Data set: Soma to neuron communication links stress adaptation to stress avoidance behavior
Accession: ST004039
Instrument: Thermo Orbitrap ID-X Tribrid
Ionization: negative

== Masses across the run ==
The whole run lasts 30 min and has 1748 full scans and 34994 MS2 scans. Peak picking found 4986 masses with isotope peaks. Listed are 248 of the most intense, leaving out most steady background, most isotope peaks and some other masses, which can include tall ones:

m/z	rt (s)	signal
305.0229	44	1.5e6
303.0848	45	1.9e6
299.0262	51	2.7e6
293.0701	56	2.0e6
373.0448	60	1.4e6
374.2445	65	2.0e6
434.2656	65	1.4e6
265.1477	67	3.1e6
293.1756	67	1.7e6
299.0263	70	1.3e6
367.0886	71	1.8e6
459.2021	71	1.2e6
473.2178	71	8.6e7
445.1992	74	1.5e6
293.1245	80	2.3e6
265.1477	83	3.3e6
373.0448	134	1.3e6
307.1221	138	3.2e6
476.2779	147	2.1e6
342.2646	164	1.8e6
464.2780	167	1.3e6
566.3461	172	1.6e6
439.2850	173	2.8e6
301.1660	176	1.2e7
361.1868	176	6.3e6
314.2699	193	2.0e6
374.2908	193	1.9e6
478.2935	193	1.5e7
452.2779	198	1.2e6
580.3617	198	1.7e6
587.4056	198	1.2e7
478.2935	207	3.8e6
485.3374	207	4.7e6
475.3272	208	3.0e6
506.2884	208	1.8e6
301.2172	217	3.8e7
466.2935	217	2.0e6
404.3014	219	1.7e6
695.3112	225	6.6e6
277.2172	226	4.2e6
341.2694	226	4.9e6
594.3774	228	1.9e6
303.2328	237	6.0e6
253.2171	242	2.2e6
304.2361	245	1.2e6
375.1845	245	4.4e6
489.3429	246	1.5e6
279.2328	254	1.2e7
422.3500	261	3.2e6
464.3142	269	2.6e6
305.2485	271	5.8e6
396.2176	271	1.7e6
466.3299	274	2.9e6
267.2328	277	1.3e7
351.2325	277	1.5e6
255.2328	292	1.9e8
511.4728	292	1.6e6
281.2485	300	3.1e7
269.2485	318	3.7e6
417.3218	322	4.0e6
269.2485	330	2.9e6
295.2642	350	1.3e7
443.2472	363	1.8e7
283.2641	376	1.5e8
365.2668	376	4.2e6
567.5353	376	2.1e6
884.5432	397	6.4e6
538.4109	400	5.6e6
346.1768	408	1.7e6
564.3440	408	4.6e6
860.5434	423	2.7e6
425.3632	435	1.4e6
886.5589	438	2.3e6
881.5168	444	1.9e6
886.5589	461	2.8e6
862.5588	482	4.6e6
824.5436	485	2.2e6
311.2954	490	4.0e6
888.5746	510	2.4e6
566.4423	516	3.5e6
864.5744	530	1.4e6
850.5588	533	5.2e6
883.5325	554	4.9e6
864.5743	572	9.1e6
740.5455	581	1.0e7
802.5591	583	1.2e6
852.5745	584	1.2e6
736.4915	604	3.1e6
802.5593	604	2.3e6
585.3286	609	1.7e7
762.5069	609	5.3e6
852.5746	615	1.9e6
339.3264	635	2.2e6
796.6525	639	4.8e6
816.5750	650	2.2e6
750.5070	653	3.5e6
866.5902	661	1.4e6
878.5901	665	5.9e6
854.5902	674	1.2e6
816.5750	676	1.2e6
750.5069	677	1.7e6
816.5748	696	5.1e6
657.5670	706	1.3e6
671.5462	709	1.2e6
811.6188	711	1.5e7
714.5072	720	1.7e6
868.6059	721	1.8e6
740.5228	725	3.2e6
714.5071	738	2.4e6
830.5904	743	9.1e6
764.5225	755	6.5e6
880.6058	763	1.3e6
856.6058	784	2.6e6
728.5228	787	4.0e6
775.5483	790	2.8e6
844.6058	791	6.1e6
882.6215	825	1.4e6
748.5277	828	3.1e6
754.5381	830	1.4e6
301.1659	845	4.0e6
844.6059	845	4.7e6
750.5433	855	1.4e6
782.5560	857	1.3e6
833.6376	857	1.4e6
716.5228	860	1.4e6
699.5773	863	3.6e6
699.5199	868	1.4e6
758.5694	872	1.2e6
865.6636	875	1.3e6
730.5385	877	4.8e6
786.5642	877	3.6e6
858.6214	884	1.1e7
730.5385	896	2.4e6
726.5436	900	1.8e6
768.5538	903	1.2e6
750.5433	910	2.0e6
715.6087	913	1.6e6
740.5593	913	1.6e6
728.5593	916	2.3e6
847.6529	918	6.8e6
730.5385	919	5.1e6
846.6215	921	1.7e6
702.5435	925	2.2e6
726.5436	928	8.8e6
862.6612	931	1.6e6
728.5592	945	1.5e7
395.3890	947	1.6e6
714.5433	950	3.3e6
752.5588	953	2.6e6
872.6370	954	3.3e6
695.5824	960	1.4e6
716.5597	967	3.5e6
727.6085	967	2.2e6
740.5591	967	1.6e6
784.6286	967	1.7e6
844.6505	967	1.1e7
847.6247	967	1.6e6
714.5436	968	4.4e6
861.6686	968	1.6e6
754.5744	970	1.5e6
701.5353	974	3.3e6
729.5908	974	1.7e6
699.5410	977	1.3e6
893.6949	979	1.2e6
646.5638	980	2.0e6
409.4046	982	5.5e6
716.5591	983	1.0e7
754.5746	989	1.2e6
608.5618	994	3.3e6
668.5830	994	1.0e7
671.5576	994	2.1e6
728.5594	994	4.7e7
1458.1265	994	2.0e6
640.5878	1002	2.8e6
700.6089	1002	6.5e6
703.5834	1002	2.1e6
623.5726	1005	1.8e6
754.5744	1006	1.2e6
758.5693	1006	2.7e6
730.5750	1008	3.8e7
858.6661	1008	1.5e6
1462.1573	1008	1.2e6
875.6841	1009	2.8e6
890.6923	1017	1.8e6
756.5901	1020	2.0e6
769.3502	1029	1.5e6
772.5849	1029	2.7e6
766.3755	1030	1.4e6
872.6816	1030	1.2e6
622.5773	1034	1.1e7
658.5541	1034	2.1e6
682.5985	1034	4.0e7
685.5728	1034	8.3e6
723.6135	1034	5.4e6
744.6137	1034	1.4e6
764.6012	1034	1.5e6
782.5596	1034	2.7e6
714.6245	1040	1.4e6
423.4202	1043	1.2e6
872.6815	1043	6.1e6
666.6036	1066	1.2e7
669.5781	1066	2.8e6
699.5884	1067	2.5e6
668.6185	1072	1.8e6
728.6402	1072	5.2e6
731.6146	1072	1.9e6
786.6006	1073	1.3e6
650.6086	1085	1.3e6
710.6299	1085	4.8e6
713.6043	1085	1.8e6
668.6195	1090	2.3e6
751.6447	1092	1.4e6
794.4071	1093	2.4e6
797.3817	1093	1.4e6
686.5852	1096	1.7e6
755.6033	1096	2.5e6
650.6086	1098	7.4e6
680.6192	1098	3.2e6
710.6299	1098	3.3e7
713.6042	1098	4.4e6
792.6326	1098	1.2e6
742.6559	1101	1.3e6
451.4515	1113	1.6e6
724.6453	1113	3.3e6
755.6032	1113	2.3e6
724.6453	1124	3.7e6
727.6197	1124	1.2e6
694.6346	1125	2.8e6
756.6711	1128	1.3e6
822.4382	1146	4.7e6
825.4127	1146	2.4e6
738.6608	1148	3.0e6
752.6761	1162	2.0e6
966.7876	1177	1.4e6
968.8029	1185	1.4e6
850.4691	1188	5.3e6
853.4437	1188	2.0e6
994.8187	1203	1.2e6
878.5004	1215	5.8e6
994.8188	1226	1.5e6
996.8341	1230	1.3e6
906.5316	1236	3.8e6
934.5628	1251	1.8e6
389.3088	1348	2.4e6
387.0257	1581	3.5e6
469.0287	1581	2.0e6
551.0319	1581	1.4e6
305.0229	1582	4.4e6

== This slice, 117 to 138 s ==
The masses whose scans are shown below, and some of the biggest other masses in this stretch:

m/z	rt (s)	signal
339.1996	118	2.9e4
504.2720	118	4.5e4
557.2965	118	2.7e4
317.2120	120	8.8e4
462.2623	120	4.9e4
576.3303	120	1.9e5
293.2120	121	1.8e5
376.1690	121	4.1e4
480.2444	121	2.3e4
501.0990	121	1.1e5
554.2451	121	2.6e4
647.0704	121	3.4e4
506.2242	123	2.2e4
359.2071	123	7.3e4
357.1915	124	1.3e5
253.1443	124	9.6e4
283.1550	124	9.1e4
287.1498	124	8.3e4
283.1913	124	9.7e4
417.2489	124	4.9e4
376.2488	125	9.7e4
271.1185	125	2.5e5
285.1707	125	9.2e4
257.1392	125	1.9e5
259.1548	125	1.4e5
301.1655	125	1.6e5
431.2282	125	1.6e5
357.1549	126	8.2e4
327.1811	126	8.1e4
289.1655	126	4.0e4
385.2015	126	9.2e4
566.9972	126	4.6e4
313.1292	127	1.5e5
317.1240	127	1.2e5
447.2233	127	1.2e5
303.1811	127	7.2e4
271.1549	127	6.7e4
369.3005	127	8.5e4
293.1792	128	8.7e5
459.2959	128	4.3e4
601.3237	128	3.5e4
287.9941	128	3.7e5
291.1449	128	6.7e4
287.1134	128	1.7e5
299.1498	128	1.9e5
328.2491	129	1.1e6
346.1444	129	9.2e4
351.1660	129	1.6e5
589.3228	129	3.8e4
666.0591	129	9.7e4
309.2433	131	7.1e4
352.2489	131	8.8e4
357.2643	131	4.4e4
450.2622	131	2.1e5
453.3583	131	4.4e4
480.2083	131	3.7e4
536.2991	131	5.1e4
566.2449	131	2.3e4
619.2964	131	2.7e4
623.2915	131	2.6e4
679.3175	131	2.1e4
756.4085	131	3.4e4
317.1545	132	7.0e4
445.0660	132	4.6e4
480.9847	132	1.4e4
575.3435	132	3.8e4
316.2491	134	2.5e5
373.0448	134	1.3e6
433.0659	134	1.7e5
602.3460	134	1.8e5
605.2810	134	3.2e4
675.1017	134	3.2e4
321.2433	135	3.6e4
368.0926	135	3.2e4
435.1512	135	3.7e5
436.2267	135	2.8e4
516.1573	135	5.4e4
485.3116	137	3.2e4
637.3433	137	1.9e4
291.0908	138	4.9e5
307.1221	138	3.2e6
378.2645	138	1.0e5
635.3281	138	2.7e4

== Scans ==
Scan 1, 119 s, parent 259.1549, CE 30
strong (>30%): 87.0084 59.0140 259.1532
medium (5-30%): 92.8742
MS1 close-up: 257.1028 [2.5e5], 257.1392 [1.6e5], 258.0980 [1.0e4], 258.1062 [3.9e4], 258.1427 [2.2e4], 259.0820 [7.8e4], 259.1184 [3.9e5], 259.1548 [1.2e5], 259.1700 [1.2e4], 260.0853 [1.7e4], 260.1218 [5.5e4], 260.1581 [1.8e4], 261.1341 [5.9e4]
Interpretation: Likely formula C13H24O5 ([M-H]-, ion C13H23O5-). Confidence 0.75. The spectrum may be mixed.
Peaks:
59.0140: C2H3O2-
87.0084: C3H3O3-
259.1532: precursor

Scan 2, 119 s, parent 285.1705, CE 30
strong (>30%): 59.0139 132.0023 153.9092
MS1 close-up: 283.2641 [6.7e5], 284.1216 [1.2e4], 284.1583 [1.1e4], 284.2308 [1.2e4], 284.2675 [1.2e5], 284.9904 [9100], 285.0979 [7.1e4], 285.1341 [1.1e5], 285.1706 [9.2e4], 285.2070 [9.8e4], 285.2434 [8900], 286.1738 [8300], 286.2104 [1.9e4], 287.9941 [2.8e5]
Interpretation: Ion formula probably C15H25O5-. A better scan would help confirm this. Confidence 0.83. The spectrum may be mixed.
Peaks:
59.0139: C2H3O2-

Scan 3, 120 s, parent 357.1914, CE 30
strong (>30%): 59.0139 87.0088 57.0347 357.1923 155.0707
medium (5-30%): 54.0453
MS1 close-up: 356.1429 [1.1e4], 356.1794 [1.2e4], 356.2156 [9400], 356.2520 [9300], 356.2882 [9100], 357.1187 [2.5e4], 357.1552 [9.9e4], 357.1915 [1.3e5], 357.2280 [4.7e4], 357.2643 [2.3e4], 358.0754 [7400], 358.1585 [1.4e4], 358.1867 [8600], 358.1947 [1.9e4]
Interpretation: Ion formula probably C18H29O7-. Confidence 0.69. The spectrum may be mixed.
Peaks:
57.0347: C3H5O-
59.0139: C2H3O2-
87.0088: C3H3O3-
155.0707: C8H11O3-
357.1923: precursor

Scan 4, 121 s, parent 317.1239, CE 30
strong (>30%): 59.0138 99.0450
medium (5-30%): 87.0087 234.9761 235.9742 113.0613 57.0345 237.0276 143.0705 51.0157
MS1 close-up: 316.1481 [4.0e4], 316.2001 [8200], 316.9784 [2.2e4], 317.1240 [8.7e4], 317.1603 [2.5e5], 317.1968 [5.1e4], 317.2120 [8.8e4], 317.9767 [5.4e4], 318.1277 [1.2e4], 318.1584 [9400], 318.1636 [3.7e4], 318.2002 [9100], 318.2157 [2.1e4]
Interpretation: Ion formula C14H21O8-; adduct and structure open. A better scan would help confirm this. Confidence 0.96. The spectrum may be mixed.
Peaks:
57.0345: C3H5O-
59.0138: C2H3O2-
87.0087: C3H3O3-
99.0450: C5H7O2-
113.0613: C6H9O2-
143.0705: C7H11O3-

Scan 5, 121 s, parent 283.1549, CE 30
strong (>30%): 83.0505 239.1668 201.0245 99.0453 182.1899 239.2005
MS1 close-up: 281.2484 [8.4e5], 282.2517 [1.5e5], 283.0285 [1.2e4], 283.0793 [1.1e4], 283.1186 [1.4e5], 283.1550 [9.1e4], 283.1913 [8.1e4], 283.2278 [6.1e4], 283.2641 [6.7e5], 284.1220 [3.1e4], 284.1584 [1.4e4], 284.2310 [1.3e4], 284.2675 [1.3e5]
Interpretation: Ion formula C15H23O5-; adduct and structure open. A better scan would help confirm this. The spectrum may be mixed.

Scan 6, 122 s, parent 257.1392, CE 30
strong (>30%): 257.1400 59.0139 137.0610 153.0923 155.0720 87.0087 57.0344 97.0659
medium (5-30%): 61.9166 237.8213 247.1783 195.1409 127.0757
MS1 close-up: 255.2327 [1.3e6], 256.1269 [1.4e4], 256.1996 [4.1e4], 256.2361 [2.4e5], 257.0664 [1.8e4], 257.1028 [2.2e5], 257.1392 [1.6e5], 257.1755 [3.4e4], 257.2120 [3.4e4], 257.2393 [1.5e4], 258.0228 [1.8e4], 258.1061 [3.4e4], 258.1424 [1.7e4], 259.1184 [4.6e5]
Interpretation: Ion formula C13H21O5-; adduct and structure open. Confidence 1.00.
Peaks:
57.0344: C3H5O-
59.0139: C2H3O2-
87.0087: C3H3O3-
97.0659: C6H9O-
127.0757: C7H11O2-
137.0610: C8H9O2-
153.0923: C9H13O2-
155.0720: C8H11O3-
257.1400: precursor

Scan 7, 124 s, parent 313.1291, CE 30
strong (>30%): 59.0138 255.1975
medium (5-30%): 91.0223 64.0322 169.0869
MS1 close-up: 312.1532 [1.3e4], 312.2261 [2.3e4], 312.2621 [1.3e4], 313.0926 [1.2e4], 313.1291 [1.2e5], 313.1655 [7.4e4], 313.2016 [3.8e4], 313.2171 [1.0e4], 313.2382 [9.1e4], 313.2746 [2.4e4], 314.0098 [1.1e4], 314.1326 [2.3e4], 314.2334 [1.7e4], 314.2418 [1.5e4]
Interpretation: Ion formula probably C15H21O7-. A better scan would help confirm this. Confidence 0.83. The spectrum may be mixed.
Peaks:
59.0138: C2H3O2-
64.0322: C5H4-•
169.0869: C9H13O3-

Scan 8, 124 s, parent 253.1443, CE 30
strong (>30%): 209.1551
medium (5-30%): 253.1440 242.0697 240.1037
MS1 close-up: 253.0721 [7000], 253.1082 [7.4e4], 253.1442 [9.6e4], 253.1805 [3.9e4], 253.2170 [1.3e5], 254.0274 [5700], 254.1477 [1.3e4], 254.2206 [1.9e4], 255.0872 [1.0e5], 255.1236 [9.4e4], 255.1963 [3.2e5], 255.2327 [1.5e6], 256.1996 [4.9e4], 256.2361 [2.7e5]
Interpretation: Likely formula C14H22O4 ([M-H]-, ion C14H21O4-). Confidence 0.79. The spectrum may be mixed.
Peaks:
209.1551: C13H21O2-
253.1440: precursor
Chance of each structure for C14H22O4 [M-H]-:
0.26 C=C1C(=O)OC(CCCCCCCC)C1C(=O)O
0.74 something else

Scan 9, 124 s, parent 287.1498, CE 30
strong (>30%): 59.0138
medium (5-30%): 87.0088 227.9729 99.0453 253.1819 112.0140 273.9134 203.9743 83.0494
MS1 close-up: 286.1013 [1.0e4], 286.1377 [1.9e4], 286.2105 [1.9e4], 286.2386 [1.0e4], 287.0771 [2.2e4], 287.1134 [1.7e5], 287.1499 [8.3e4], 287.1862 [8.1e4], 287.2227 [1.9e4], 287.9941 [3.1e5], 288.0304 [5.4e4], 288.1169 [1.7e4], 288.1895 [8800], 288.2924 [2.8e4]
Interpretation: Ion formula probably C14H23O6-. Confidence 0.57. The spectrum may be mixed.
Peaks:
59.0138: C2H3O2-
83.0494: C5H7O-
87.0088: C3H3O3-
99.0453: C5H7O2-

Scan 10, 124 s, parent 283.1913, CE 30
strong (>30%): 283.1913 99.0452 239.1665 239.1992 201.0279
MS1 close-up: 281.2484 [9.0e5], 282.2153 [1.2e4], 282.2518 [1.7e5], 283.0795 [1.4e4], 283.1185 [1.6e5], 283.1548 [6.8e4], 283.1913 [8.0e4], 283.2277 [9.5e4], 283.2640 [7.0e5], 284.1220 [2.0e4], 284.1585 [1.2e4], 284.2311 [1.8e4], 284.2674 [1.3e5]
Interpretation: Ion formula C16H27O4-; adduct and structure open. A better scan would help confirm this. The spectrum may be mixed.

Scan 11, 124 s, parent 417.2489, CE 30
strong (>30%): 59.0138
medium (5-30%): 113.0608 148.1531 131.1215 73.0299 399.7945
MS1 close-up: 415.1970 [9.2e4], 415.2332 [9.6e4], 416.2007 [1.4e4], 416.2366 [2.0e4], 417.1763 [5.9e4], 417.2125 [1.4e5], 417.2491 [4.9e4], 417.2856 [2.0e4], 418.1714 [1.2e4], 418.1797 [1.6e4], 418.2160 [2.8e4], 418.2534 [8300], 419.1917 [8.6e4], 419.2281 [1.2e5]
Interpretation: Ion formula C21H37O8-; adduct and structure open. Confidence 0.98.
Peaks:
59.0138: C2H3O2-
73.0299: C3H5O2-
113.0608: C6H9O2-

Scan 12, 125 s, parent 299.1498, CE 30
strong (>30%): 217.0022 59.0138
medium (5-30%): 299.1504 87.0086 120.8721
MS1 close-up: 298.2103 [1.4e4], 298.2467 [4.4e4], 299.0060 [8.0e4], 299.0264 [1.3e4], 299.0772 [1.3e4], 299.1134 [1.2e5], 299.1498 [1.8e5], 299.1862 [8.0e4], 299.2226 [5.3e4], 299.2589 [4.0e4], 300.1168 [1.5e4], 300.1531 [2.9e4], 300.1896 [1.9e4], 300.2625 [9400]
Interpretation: Ion formula probably C15H23O6-. Another ion of the same compound would help confirm this. The spectrum may be mixed.

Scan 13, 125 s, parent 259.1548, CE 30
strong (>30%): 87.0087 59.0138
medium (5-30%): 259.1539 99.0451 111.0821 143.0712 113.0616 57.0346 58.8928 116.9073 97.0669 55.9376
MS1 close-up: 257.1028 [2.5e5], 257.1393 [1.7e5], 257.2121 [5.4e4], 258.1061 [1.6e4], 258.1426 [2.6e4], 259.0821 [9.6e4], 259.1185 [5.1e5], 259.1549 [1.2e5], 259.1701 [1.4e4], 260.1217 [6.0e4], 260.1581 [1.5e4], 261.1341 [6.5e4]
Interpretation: Ion formula C13H23O5-; adduct and structure open. Confidence 1.00.
Peaks:
57.0346: C3H5O-
59.0138: C2H3O2-
87.0087: C3H3O3-
99.0451: C5H7O2-
111.0821: C7H11O-
113.0616: C6H9O2-
143.0712: C7H11O3-
259.1539: precursor

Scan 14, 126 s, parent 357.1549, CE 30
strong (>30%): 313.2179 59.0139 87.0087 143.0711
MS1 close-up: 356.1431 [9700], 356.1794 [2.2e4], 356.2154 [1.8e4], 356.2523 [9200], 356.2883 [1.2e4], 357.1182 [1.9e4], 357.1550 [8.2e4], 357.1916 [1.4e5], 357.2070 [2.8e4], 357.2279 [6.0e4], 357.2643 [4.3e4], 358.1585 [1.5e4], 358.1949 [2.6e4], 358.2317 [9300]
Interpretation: Ion formula probably C17H25O8-. Confidence 0.64. The spectrum may be mixed.
Peaks:
59.0139: C2H3O2-
87.0087: C3H3O3-
143.0711: C7H11O3-

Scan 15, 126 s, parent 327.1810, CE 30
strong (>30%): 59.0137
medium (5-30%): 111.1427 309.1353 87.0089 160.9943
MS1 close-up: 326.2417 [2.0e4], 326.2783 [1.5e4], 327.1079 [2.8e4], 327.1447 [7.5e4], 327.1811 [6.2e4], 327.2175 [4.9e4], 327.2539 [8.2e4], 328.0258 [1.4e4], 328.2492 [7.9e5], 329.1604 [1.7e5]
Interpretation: Ion formula C17H27O6-; adduct and structure open. Confidence 0.91.
Peaks:
59.0137: C2H3O2-
87.0089: C3H3O3-

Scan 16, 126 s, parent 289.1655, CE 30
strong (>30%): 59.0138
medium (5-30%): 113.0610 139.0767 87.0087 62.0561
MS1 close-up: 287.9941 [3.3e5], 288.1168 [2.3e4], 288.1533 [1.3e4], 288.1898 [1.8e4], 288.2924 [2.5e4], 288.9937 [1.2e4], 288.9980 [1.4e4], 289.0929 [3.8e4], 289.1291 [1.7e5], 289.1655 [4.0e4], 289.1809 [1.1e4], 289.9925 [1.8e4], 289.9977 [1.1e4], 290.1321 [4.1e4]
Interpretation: Ion formula C14H25O6-; adduct and structure open. Confidence 0.99.
Peaks:
59.0138: C2H3O2-
87.0087: C3H3O3-
113.0610: C6H9O2-
139.0767: C8H11O2-

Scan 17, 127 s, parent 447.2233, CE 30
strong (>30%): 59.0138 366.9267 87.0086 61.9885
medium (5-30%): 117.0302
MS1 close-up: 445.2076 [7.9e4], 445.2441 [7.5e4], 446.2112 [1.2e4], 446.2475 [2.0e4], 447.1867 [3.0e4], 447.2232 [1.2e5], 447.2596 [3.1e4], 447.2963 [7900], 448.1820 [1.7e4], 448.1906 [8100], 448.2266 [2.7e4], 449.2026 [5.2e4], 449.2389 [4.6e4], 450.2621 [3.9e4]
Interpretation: Ion formula C21H35O10-; adduct and structure open. Confidence 0.92.
Peaks:
59.0138: C2H3O2-
87.0086: C3H3O3-

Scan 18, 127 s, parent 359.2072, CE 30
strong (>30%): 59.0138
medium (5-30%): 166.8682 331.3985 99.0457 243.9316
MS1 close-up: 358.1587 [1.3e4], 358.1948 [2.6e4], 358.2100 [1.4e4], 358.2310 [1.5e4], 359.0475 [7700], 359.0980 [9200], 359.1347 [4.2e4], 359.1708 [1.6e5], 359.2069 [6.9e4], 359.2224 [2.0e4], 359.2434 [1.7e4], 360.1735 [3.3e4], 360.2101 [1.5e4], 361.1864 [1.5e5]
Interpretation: Ion formula C18H31O7-; adduct and structure open. Confidence 0.91.
Peaks:
59.0138: C2H3O2-
99.0457: C5H7O2-

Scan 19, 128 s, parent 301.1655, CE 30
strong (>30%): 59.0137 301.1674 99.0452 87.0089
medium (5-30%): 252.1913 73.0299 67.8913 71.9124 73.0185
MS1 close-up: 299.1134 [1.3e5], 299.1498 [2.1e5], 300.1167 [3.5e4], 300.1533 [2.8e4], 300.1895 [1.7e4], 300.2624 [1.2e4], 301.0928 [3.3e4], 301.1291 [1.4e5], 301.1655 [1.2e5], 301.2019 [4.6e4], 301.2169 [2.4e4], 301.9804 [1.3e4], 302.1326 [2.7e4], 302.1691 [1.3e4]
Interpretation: Ion formula C15H25O6-; adduct and structure open. Confidence 0.99.
Peaks:
59.0137: C2H3O2-
73.0299: C3H5O2-
87.0089: C3H3O3-
99.0452: C5H7O2-
301.1674: precursor

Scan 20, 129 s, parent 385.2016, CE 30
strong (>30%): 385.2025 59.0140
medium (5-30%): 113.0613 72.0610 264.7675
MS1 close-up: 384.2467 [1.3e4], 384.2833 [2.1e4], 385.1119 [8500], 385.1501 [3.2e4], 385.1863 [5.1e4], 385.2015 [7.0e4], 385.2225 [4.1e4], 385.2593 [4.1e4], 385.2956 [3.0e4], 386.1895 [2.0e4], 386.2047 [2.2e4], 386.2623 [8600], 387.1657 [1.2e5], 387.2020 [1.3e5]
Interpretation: Ion formula C23H29O5-; adduct and structure open. Confidence 1.00.
Peaks:
59.0140: C2H3O2-
113.0613: C6H9O2-
385.2025: precursor

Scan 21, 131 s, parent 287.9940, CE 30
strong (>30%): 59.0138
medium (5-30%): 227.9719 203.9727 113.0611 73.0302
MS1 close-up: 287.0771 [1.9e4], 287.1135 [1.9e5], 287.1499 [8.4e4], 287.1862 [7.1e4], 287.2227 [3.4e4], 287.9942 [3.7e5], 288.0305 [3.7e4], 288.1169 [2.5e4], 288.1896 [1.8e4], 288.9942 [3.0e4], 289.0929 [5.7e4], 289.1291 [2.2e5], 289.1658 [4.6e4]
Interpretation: No confident formula. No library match.

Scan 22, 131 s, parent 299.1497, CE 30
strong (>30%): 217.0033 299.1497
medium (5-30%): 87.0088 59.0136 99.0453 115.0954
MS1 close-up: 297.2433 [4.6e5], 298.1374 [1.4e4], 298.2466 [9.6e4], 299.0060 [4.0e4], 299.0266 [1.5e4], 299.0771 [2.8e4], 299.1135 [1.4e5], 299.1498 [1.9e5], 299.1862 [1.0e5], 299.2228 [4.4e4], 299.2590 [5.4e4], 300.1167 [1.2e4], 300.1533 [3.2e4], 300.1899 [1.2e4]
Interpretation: Ion formula probably C15H23O6-. Another ion of the same compound would help confirm this. The spectrum may be mixed.

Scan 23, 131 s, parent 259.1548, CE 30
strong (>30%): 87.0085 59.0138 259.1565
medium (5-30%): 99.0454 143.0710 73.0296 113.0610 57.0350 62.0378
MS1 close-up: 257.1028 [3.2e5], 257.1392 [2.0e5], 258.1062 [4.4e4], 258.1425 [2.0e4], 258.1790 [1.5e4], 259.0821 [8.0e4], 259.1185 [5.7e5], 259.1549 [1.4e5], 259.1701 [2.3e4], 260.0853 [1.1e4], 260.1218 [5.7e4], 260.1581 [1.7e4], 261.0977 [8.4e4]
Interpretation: Ion formula C13H23O5-; adduct and structure open. Confidence 0.99.
Peaks:
57.0350: C3H5O-
59.0138: C2H3O2-
73.0296: C3H5O2-
87.0085: C3H3O3-
99.0454: C5H7O2-
113.0610: C6H9O2-
143.0710: C7H11O3-
259.1565: precursor

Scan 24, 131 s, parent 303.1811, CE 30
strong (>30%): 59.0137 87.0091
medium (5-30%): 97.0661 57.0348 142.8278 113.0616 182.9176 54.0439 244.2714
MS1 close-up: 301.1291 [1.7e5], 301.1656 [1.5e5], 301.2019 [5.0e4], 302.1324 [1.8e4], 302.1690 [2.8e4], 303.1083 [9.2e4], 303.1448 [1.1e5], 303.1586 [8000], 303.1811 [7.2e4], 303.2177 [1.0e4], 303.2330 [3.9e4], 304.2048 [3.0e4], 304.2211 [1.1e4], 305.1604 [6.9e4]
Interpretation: Ion formula probably C15H27O6-. Confidence 0.79. The spectrum may be mixed.
Peaks:
57.0348: C3H5O-
59.0137: C2H3O2-
87.0091: C3H3O3-
97.0661: C6H9O-
113.0616: C6H9O2-

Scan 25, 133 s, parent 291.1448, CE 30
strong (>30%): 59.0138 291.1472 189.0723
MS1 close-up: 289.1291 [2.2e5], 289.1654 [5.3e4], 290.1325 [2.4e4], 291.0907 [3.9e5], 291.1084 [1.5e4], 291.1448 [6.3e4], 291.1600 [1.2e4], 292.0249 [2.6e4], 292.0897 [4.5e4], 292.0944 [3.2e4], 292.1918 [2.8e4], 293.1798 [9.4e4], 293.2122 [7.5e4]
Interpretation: Ion formula C13H23O7-; adduct and structure open. Another ion of the same compound would help confirm this. Confidence 0.97.
Peaks:
59.0138: C2H3O2-
291.1472: precursor

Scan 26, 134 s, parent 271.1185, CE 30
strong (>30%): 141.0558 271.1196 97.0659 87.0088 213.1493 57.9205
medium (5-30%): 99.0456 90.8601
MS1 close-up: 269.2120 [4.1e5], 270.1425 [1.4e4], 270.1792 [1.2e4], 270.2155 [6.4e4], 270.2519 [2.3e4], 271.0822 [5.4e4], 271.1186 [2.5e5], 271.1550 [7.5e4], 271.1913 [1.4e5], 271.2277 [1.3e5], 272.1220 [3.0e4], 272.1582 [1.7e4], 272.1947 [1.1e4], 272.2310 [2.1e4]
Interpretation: Ion formula probably C13H19O6-. Confidence 0.65. The spectrum may be mixed.
Peaks:
87.0088: C3H3O3-
97.0659: C6H9O-
99.0456: C5H7O2-
141.0558: C7H9O3-
271.1196: precursor
Chance of each structure for C13H20O6 [M-H]-:
0.10 7-[2-(2-methylprop-2-enoyloxy)ethoxy]-7-oxoheptanoic acid, C=C(C)C(=O)OCCOC(=O)CCCCCC(=O)O
0.04 5-methyl-6-oxo-6-(3-prop-2-enoyloxypropoxy)hexanoic acid, C=CC(=O)OCCCOC(=O)C(C)CCCC(=O)O
0.86 something else

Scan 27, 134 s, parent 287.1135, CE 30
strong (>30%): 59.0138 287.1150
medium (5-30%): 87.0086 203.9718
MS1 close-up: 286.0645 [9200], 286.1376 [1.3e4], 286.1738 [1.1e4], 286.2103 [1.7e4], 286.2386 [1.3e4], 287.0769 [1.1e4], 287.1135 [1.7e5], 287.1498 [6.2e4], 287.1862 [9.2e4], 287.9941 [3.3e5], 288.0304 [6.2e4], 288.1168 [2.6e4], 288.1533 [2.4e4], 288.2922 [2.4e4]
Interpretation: Ion formula probably C13H19O7-. Confidence 0.56.
Peaks:
59.0138: C2H3O2-
87.0086: C3H3O3-
287.1150: precursor

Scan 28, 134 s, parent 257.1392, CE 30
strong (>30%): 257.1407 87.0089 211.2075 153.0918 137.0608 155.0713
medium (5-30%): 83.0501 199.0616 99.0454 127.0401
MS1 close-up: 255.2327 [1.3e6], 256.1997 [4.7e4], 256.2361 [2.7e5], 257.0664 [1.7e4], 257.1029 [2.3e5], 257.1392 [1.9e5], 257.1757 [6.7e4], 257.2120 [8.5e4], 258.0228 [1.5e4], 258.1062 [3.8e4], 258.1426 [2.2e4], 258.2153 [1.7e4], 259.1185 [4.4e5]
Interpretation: Ion formula probably C13H21O5-. Confidence 0.83. The spectrum may be mixed.
Peaks:
83.0501: C5H7O-
87.0089: C3H3O3-
99.0454: C5H7O2-
127.0401: C6H7O3-
137.0608: C8H9O2-
153.0918: C9H13O2-
155.0713: C8H11O3-
199.0616: C9H11O5-
257.1407: precursor

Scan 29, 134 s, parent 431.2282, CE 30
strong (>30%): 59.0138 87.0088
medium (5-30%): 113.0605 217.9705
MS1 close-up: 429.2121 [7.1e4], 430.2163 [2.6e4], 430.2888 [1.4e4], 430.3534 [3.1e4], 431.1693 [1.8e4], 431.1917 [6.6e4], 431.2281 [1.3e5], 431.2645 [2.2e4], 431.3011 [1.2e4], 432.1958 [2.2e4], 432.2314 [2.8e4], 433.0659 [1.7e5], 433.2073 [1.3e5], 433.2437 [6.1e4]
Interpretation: Ion formula probably C21H35O9-. Confidence 0.75.
Peaks:
59.0138: C2H3O2-
87.0088: C3H3O3-
113.0605: C6H9O2-

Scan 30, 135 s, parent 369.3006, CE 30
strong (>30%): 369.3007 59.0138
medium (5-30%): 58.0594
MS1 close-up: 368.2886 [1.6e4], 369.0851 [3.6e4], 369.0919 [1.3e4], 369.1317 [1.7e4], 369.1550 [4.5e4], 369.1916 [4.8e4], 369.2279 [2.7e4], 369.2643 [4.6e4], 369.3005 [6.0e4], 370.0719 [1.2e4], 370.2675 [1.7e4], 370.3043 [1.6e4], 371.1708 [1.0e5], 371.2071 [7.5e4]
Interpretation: Ion formula C22H41O4-; adduct and structure open. A better scan would help confirm this. Confidence 0.91. The spectrum may be mixed.
Peaks:
59.0138: C2H3O2-
369.3007: precursor

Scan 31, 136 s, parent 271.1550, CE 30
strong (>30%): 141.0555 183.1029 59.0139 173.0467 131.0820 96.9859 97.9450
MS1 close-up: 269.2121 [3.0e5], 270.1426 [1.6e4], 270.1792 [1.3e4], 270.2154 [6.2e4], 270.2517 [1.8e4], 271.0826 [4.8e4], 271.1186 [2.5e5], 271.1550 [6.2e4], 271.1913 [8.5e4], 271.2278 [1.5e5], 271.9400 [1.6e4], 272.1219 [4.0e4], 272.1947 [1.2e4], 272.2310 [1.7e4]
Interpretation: Ion formula C14H23O5-; adduct and structure open. A better scan would help confirm this. Confidence 0.95. The spectrum may be mixed.
Peaks:
59.0139: C2H3O2-
141.0555: C7H9O3-
183.1029: C10H15O3-

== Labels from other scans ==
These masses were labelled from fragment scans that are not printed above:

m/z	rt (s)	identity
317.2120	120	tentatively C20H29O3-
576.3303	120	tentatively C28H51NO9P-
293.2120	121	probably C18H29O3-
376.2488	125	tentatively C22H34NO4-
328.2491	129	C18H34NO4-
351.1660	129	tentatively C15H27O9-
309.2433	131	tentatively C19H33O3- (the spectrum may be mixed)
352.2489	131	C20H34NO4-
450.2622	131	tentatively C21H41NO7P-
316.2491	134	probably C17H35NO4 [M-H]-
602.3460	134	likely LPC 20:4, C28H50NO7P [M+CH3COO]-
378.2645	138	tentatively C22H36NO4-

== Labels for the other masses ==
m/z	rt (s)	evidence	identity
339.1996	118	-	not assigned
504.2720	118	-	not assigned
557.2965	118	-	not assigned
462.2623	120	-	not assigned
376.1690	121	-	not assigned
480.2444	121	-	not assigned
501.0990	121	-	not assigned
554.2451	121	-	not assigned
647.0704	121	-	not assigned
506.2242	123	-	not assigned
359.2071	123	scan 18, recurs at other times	C18H31O7- (perhaps background, or a peak's tail)
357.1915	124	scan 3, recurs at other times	tentatively C18H29O7- (the spectrum may be mixed) (perhaps background, or a peak's tail)
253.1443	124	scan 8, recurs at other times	probably C14H22O4 [M-H]- (the spectrum may be mixed) (perhaps background, or a peak's tail)
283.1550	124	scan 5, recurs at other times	probably C15H23O5- (the spectrum may be mixed) (perhaps background, or a peak's tail)
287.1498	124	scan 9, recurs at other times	tentatively C14H23O6- (the spectrum may be mixed) (perhaps background, or a peak's tail)
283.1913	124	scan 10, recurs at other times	probably C16H27O4- (the spectrum may be mixed) (perhaps background, or a peak's tail)
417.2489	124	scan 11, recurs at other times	C21H37O8- (perhaps background, or a peak's tail)
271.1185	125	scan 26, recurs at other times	tentatively C13H19O6- (the spectrum may be mixed) (perhaps background, or a peak's tail)
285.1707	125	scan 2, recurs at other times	tentatively C15H25O5- (the spectrum may be mixed) (perhaps background, or a peak's tail)
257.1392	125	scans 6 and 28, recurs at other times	C13H21O5- (perhaps background, or a peak's tail)
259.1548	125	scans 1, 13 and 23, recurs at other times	probably C13H24O5 [M-H]- (the spectrum may be mixed) (perhaps background, or a peak's tail)
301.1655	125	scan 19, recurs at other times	C15H25O6- (perhaps background, or a peak's tail)
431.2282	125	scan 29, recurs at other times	tentatively C21H35O9- (perhaps background, or a peak's tail)
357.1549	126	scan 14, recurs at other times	tentatively C17H25O8- (the spectrum may be mixed) (perhaps background, or a peak's tail)
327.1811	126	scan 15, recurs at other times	C17H27O6- (perhaps background, or a peak's tail)
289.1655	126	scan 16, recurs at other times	C14H25O6- (perhaps background, or a peak's tail)
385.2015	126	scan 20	C23H29O5-
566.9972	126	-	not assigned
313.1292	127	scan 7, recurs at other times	tentatively C15H21O7- (the spectrum may be mixed) (perhaps background, or a peak's tail)
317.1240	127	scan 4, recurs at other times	probably C14H21O8- (the spectrum may be mixed) (perhaps background, or a peak's tail)
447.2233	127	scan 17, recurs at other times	C21H35O10- (perhaps background, or a peak's tail)
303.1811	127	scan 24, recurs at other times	tentatively C15H27O6- (the spectrum may be mixed) (perhaps background, or a peak's tail)
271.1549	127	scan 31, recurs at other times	probably C14H23O5- (the spectrum may be mixed) (perhaps background, or a peak's tail)
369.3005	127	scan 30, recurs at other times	probably C22H41O4- (the spectrum may be mixed) (perhaps background, or a peak's tail)
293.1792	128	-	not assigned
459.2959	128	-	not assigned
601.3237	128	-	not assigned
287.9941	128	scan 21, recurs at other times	not assigned (perhaps background, or a peak's tail)
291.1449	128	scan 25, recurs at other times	probably C13H23O7- (perhaps background, or a peak's tail)
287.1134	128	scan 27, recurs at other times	tentatively C13H19O7- (perhaps background, or a peak's tail)
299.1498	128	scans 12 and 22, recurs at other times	tentatively C15H23O6- (the spectrum may be mixed) (perhaps background, or a peak's tail)
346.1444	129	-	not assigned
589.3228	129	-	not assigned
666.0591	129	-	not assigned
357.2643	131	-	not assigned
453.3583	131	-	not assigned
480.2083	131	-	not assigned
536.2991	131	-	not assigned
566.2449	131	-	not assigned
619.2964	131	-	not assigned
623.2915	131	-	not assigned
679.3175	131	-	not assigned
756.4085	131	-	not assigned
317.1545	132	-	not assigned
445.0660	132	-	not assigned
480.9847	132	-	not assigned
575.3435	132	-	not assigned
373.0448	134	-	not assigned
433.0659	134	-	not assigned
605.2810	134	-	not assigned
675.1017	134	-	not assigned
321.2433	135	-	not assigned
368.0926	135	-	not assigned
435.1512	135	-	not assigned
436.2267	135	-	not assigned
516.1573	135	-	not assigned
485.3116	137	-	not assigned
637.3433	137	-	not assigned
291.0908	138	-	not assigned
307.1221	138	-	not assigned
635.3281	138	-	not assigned